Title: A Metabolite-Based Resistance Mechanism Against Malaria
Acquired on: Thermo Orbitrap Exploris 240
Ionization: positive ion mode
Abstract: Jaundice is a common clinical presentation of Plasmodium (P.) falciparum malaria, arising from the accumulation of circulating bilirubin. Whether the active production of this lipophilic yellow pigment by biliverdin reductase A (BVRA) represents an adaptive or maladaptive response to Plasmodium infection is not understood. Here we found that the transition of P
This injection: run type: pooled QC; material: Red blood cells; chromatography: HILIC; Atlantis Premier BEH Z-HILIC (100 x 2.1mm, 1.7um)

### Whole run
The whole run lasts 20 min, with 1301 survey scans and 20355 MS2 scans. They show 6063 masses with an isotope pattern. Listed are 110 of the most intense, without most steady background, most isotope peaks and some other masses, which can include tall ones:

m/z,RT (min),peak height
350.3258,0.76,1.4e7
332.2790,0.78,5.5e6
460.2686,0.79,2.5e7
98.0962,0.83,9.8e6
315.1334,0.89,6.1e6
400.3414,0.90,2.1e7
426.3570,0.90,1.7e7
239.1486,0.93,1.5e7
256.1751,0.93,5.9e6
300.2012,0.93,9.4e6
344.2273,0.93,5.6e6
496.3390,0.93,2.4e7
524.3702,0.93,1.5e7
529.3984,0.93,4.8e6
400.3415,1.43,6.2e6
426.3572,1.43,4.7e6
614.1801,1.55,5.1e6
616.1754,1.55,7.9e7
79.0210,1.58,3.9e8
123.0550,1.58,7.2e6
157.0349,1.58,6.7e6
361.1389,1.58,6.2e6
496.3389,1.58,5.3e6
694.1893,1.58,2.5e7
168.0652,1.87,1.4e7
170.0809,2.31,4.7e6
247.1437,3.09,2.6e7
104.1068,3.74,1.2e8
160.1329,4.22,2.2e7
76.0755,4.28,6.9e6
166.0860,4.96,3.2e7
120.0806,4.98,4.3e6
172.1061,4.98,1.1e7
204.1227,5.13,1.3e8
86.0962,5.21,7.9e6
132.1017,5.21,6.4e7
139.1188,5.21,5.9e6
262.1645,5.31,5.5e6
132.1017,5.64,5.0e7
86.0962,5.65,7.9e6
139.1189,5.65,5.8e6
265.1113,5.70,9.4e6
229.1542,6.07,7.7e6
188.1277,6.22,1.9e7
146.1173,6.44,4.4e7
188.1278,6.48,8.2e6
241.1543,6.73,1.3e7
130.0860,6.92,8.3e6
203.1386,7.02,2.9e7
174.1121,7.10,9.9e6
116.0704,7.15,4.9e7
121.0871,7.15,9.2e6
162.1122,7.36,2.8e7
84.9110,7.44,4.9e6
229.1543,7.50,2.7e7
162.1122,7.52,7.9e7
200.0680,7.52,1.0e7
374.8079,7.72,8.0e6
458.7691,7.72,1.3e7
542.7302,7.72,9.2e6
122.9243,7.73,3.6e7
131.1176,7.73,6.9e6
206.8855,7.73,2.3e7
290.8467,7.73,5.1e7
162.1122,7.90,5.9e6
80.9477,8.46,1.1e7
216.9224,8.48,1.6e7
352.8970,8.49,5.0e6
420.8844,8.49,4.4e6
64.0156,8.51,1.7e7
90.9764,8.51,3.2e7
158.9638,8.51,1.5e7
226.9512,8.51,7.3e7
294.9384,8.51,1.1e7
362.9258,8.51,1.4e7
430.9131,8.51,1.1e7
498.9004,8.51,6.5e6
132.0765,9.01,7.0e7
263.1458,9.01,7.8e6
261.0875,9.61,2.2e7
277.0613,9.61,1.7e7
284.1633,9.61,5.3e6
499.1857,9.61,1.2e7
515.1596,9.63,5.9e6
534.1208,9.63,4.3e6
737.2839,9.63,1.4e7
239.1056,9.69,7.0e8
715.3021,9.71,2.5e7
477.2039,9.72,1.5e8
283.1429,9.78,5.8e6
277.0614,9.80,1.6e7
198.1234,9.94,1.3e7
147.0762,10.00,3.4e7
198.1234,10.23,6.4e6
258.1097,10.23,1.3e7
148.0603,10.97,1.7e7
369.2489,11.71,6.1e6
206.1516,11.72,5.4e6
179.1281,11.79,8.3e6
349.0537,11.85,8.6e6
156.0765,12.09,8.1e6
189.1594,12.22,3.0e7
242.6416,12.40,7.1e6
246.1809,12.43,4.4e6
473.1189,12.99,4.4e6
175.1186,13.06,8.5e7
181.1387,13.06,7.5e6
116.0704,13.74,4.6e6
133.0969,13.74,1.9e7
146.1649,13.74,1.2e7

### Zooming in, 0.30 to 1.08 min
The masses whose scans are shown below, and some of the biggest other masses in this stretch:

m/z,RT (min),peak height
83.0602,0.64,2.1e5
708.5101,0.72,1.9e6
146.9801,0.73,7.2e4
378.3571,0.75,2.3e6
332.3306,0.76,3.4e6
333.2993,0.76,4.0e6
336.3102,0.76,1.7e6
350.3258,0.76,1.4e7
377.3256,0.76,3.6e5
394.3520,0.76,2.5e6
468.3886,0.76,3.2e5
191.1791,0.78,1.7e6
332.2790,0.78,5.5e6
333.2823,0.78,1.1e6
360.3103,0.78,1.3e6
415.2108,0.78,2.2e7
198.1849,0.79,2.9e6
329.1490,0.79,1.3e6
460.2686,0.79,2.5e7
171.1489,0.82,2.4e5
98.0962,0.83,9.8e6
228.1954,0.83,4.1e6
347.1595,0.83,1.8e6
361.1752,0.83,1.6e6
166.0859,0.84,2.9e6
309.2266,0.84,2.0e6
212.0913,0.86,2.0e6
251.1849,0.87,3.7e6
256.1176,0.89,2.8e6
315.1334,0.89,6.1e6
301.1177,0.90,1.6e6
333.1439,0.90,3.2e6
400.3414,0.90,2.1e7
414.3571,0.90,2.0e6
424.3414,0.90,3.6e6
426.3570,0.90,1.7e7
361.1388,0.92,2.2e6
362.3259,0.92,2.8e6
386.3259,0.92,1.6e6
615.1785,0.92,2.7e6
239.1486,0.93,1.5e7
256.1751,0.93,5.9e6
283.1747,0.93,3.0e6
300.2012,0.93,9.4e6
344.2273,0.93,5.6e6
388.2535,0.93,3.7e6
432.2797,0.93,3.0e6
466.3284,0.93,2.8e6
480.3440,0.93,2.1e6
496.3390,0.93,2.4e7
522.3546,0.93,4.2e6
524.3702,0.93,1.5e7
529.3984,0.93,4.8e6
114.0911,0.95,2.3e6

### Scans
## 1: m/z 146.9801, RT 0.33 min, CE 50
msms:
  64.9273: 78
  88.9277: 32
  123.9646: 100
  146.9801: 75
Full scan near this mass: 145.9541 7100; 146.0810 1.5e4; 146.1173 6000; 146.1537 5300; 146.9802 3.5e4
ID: Likely inorganic or metal-containing ion. This scan alone may not settle the call. Confidence 0.78.

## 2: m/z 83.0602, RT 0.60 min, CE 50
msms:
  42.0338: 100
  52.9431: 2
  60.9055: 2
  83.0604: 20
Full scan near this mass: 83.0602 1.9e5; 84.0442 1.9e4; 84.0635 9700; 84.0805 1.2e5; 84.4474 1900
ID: Ion formula C4H7N2+; adduct and structure open. Confidence 1.00.
Peaks:
  m/z 42.0338 C2H4N+ loss of C2H3N
  m/z 83.0604 C4H7N2+ precursor

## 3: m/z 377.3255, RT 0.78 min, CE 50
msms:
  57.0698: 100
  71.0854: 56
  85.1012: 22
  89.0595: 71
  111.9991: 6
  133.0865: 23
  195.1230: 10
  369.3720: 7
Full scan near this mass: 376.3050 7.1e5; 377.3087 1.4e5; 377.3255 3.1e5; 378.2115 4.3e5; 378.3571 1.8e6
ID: Tentatively 2-[2-[2-(2-tridecoxyethoxy)ethoxy]ethoxy]ethanol, CCCCCCCCCCCCCOCCOCCOCCOCCO or a related isomer (C21H44O5, [M+H]+). Confidence 0.57.
Peaks:
  m/z 57.0698 C4H9+
  m/z 71.0854 C5H11+
  m/z 85.1012 C6H13+
  m/z 195.1230 C8H19O5+

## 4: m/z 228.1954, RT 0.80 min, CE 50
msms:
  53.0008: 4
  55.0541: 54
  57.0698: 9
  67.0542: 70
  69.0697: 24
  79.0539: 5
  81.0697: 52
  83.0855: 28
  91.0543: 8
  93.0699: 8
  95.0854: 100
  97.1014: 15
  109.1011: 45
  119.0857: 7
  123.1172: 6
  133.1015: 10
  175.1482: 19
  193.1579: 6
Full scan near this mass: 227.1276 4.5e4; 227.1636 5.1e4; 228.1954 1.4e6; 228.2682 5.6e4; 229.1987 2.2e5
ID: Ion formula C13H26NO2+; adduct and structure open. Confidence 1.00.
Peaks:
  m/z 55.0541 C4H7+
  m/z 57.0698 C4H9+
  m/z 67.0542 C5H7+
  m/z 69.0697 C5H9+
  m/z 79.0539 C6H7+
  m/z 81.0697 C6H9+
  m/z 83.0855 C6H11+
  m/z 91.0543 C7H7+
  m/z 93.0699 C7H9+
  m/z 95.0854 C7H11+
  m/z 97.1014 C7H13+
  m/z 109.1011 C8H13+
  m/z 119.0857 C9H11+
  m/z 123.1172 C9H15+
  m/z 133.1015 C10H13+
  m/z 175.1482 C13H19+ loss of 2 H2O + NH3
  m/z 193.1579 C13H21O+ loss of H2O + NH3

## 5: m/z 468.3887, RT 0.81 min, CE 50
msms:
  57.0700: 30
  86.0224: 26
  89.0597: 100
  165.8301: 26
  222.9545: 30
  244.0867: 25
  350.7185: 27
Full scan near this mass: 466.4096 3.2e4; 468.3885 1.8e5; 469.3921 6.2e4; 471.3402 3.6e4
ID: Best ion formula, uncertain: C24H54NO7+. This scan alone may not settle the call.

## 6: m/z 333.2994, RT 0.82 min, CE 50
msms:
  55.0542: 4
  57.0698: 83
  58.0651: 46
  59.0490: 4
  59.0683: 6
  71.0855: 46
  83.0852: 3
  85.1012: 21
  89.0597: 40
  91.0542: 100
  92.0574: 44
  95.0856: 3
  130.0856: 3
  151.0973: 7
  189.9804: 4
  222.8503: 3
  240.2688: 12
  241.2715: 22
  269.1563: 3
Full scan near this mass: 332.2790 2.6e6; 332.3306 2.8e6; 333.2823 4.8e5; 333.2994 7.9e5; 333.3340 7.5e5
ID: Tentatively 2-[2-(2-tridecoxyethoxy)ethoxy]ethanol, CCCCCCCCCCCCCOCCOCCOCCO or a related isomer (C19H40O4, [M+H]+). Confidence 0.55. Likely class: Organooxygen compounds. The spectrum may be mixed.
Peaks:
  m/z 55.0542 C4H7+
  m/z 57.0698 C4H9+
  m/z 59.0490 C3H7O+
  m/z 71.0855 C5H11+
  m/z 85.1012 C6H13+
  m/z 91.0542 C7H7+
  m/z 151.0973 C6H15O4+

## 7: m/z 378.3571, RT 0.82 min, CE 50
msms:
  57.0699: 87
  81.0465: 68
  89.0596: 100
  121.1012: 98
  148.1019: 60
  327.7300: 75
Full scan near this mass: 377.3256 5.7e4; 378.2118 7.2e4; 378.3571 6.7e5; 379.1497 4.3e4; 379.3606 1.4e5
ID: Tentatively 2-[2-(2-pentadecoxyethoxy)ethoxy]ethanol, CCCCCCCCCCCCCCCOCCOCCOCCO or a related isomer (C21H44O4, [M+NH4]+). This scan alone may not settle the call. Confidence 0.51.
Peaks:
  m/z 57.0699 C4H9+
  m/z 121.1012 C9H13+
Ranked candidates for C21H44O4 [M+NH4]+:
  2-[2-(2-pentadecoxyethoxy)ethoxy]ethanol, CCCCCCCCCCCCCCCOCCOCCOCCO: 26%
  not listed: 74%

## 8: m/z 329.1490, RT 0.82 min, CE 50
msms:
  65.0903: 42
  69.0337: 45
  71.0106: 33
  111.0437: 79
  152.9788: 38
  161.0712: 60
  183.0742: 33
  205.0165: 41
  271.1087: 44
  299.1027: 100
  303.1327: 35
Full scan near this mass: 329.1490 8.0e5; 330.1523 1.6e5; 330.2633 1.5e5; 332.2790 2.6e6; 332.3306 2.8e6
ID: Best ion formula, uncertain: C18H21N2O4+. Confidence 0.73.
Peaks:
  m/z 69.0337 C4H5O+
  m/z 111.0437 C6H7O2+
  m/z 161.0712 C9H9N2O+
  m/z 299.1027 C16H15N2O4+ loss of C2H6
  m/z 303.1327 C16H19N2O4+ loss of C2H2

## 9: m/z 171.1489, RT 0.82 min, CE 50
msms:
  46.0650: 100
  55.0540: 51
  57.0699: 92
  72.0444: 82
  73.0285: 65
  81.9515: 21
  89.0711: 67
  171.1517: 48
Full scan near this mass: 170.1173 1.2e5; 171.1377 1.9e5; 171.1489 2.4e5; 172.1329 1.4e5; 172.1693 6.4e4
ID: Likely formula C9H18N2O ([M+H]+, ion C9H19N2O+). Confidence 0.94. Likely class: Organic carbonic acids and derivatives.
Peaks:
  m/z 46.0650 C2H8N+
  m/z 55.0540 C4H7+
  m/z 57.0699 C4H9+
  m/z 72.0444 C3H6NO+ loss of C6H13N
  m/z 89.0711 C3H9N2O+ loss of C6H10
Ranked candidates for C9H18N2O [M+H]+:
  3-Cyclohexyl-1,1-dimethylurea, CN(C)C(=O)NC1CCCCC1: 18%
  not listed: 82%

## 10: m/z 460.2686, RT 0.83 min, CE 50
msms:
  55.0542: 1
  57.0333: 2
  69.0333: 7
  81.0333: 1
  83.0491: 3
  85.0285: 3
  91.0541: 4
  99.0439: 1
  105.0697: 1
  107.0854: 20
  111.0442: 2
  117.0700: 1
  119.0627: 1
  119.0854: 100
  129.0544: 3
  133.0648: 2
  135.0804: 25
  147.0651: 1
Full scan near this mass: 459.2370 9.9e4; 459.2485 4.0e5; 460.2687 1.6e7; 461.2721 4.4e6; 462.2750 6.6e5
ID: Best ion formula, uncertain: C26H38NO6+. This scan alone may not settle the call. Confidence 0.70.
Peaks:
  m/z 69.0333 C4H5O+
  m/z 107.0854 C8H11+
  m/z 119.0854 C9H11+
  m/z 135.0804 C9H11O+

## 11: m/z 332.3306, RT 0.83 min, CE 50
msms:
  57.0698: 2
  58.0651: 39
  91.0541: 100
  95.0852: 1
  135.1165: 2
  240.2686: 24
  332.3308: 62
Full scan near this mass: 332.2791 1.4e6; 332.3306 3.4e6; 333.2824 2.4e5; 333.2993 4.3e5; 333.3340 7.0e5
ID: Ion formula C23H42N+; adduct and structure open. Confidence 1.00. Likely class: Benzene and substituted derivatives.
Peaks:
  m/z 58.0651 C3H8N+
  m/z 91.0541 C7H7+
  m/z 240.2686 C16H34N+ loss of C7H8
  m/z 332.3308 C23H42N+ precursor

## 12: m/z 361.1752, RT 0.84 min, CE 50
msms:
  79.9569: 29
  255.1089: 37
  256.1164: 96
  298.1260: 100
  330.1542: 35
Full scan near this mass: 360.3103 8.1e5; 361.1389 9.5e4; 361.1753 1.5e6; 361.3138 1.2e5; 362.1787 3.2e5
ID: Ion formula C19H25N2O5+; adduct and structure open. This scan alone may not settle the call.

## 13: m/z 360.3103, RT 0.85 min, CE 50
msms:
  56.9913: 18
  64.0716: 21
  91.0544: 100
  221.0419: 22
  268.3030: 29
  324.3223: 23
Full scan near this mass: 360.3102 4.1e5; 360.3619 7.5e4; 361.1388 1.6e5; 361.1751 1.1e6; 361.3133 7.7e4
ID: Best ion formula, uncertain: C20H42NO4+. This scan alone may not settle the call.

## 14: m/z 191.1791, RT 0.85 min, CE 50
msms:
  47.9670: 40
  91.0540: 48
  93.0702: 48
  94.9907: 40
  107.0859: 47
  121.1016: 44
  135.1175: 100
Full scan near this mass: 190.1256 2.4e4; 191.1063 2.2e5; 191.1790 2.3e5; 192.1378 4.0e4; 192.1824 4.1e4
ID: Best ion formula, uncertain: C14H23+. Confidence 0.77. The spectrum may be mixed.
Peaks:
  m/z 91.0540 C7H7+
  m/z 93.0702 C7H9+ loss of C7H14
  m/z 107.0859 C8H11+ loss of C6H12
  m/z 121.1016 C9H13+ loss of C5H10
  m/z 135.1175 C10H15+ loss of C4H8

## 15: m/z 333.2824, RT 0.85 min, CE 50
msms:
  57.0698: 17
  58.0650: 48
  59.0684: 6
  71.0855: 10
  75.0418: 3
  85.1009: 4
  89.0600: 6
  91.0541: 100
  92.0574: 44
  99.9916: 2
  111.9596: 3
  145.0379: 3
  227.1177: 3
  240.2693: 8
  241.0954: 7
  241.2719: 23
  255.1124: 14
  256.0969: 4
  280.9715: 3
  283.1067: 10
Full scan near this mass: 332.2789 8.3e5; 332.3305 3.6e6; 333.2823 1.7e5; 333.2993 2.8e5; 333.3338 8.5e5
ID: Ion formula C18H38NO4+; adduct and structure open. What was isolated is the M+1 isotope of that ion. Confidence 0.92. The spectrum may be mixed.

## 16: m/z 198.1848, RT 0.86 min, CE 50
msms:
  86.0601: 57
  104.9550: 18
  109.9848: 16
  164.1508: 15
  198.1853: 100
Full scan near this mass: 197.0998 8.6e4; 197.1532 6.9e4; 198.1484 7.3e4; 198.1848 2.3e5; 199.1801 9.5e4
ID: Likely formula C12H23NO ([M+H]+, ion C12H24NO+). Confidence 0.77.
Peaks:
  m/z 86.0601 C4H8NO+
  m/z 198.1853 C12H24NO+ precursor
Ranked candidates for C12H23NO [M+H]+:
  Azacyclotridecan-2-one, O=C1CCCCCCCCCCCN1: 14%
  not listed: 86%

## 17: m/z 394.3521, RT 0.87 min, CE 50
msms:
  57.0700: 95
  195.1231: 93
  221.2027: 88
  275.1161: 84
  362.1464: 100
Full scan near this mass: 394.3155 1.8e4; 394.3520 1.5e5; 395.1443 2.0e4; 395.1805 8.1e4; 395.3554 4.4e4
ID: Elutes with scan 3, and the two masses fit one molecule, C21H44O5, as [M+H]+ there and [M+NH4]+ here. The ion is then C21H48NO5+.

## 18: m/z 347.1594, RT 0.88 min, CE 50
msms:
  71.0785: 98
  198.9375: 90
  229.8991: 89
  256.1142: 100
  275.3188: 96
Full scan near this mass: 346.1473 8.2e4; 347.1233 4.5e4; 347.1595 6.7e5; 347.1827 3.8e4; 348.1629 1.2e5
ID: Best ion formula, uncertain: C18H23N2O5+. Another ion of the same compound would help confirm this. Some main peaks are unassigned, so the spectrum may be mixed.

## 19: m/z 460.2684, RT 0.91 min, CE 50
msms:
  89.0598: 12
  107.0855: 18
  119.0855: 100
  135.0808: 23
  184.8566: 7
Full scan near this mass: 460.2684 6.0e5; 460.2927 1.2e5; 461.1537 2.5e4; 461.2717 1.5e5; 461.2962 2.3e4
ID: Best ion formula, uncertain: C26H38NO6+. Confidence 0.72.
Peaks:
  m/z 107.0855 C8H11+
  m/z 119.0855 C9H11+
  m/z 135.0808 C9H11O+

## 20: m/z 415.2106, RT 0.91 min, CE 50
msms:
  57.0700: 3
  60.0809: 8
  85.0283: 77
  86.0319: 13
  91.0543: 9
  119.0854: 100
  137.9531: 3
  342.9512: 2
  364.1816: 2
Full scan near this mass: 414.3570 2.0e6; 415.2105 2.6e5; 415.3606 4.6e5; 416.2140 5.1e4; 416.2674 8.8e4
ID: Best ion formula, uncertain: C24H31O6+. Confidence 0.85. The spectrum may be mixed.
Peaks:
  m/z 85.0283 C4H5O2+
  m/z 91.0543 C7H7+
  m/z 119.0854 C9H11+
Ranked candidates for C24H32O7 [M+H-H2O]+:
  Schizandrin, COc1cc2c(c(OC)c1OC)-c1c(cc(OC)c(OC)c1OC)CC(C)(O)C(C)C2: 15%
  not listed: 85%

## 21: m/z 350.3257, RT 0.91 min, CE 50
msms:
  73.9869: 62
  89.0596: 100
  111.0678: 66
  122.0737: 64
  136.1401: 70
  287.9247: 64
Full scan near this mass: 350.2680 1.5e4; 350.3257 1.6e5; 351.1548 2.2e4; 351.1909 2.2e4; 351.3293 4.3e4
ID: Comes out with scan 6, and together they fit one molecule, C19H40O4, as [M+H]+ there and [M+NH4]+ here. The ion is then C19H44NO4+.

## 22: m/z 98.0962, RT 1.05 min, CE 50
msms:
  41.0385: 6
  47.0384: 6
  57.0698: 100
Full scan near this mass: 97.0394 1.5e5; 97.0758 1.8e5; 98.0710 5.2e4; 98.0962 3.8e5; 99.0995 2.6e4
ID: Ion formula C6H12N+; adduct and structure open. Confidence 0.99.
Peaks:
  m/z 41.0385 C3H5+ loss of C3H7N
  m/z 57.0698 C4H9+ loss of C2H3N

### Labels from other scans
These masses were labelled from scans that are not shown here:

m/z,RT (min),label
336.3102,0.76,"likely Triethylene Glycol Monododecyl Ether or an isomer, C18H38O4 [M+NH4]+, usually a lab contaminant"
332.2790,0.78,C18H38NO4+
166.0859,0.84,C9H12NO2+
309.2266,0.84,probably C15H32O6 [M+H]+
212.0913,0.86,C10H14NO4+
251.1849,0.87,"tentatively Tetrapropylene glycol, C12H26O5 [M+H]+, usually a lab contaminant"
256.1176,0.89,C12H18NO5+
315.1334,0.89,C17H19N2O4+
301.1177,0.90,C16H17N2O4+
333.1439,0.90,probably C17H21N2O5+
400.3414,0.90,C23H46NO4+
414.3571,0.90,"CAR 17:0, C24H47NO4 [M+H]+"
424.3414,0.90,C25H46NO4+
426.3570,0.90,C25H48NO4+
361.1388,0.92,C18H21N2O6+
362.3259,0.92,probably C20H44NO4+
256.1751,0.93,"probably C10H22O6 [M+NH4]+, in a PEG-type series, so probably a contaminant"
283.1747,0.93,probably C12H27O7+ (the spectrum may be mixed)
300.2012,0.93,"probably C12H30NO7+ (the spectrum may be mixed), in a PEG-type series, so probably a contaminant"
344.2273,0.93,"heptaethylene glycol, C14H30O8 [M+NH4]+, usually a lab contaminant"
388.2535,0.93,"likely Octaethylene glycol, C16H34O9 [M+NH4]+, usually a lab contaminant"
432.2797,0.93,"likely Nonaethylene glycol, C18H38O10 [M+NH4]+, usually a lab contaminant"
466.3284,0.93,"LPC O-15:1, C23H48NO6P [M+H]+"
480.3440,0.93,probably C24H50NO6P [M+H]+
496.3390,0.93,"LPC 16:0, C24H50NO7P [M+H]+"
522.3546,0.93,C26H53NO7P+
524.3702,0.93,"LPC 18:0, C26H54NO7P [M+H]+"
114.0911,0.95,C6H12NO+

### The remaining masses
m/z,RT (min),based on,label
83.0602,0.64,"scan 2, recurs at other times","C4H7N2+ (perhaps background, or a peak's tail)"
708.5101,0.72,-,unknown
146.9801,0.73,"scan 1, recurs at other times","probably an inorganic or metal-containing ion (perhaps background, or a peak's tail)"
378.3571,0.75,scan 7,"tentatively 2-[2-(2-pentadecoxyethoxy)ethoxy]ethanol or an isomer, C21H44O4 [M+NH4]+, usually a lab contaminant"
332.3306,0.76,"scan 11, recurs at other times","C23H42N+ (perhaps background, or a peak's tail)"
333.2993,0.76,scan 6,"tentatively 2-[2-(2-tridecoxyethoxy)ethoxy]ethanol or an isomer, C19H40O4 [M+H]+ (the spectrum may be mixed), usually a lab contaminant"
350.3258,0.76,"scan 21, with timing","probably [M+NH4]+ of the molecule that gives 333.2993 (tentatively 2-[2-(2-tridecoxyethoxy)ethoxy]ethanol or an isomer), usually a lab contaminant"
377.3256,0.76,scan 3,"tentatively 2-[2-[2-(2-tridecoxyethoxy)ethoxy]ethoxy]ethanol or an isomer, C21H44O5 [M+H]+, usually a lab contaminant"
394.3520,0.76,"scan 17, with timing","probably [M+NH4]+ of the molecule that gives 377.3256 (C21H44O5), usually a lab contaminant"
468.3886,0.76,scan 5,"tentatively C24H54NO7+, in a PEG-type series, so probably a contaminant"
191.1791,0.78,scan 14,tentatively C14H23+ (the spectrum may be mixed)
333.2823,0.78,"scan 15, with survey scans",probably an isotope peak of 332.2790
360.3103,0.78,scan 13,tentatively C20H42NO4+
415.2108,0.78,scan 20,tentatively C24H31O6+ (the spectrum may be mixed)
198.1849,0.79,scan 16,probably C12H23NO [M+H]+
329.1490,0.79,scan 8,tentatively C18H21N2O4+
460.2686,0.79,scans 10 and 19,tentatively C26H38NO6+
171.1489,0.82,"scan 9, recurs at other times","probably C9H18N2O [M+H]+ (perhaps background, or a peak's tail)"
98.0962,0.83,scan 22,C6H12N+
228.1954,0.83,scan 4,C13H26NO2+
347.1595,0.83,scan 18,tentatively C18H23N2O5+ (the spectrum may be mixed)
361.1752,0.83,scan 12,probably C19H25N2O5+
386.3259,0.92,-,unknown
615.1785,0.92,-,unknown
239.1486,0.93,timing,"probably [M+H]+ of the molecule that gives 256.1751 (C10H22O6), in a PEG-type series, so probably a contaminant"
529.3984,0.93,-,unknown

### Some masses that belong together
- At 0.76 min, 2 masses probably come from one molecule, tentatively 2-[2-(2-tridecoxyethoxy)ethoxy]ethanol or an isomer (C19H40O4), usually a lab contaminant: 333.2993 [M+H]+ and 350.3258 [M+NH4]+.
- At 0.76 min, 2 masses probably come from one molecule, tentatively 2-[2-[2-(2-tridecoxyethoxy)ethoxy]ethoxy]ethanol or an isomer (C21H44O5), usually a lab contaminant: 377.3256 [M+H]+ and 394.3520 [M+NH4]+.
- At 0.93 min, 2 masses probably come from one molecule, C10H22O6, in a PEG-type series, so probably a contaminant: 256.1751 [M+NH4]+ and 239.1486 [M+H]+.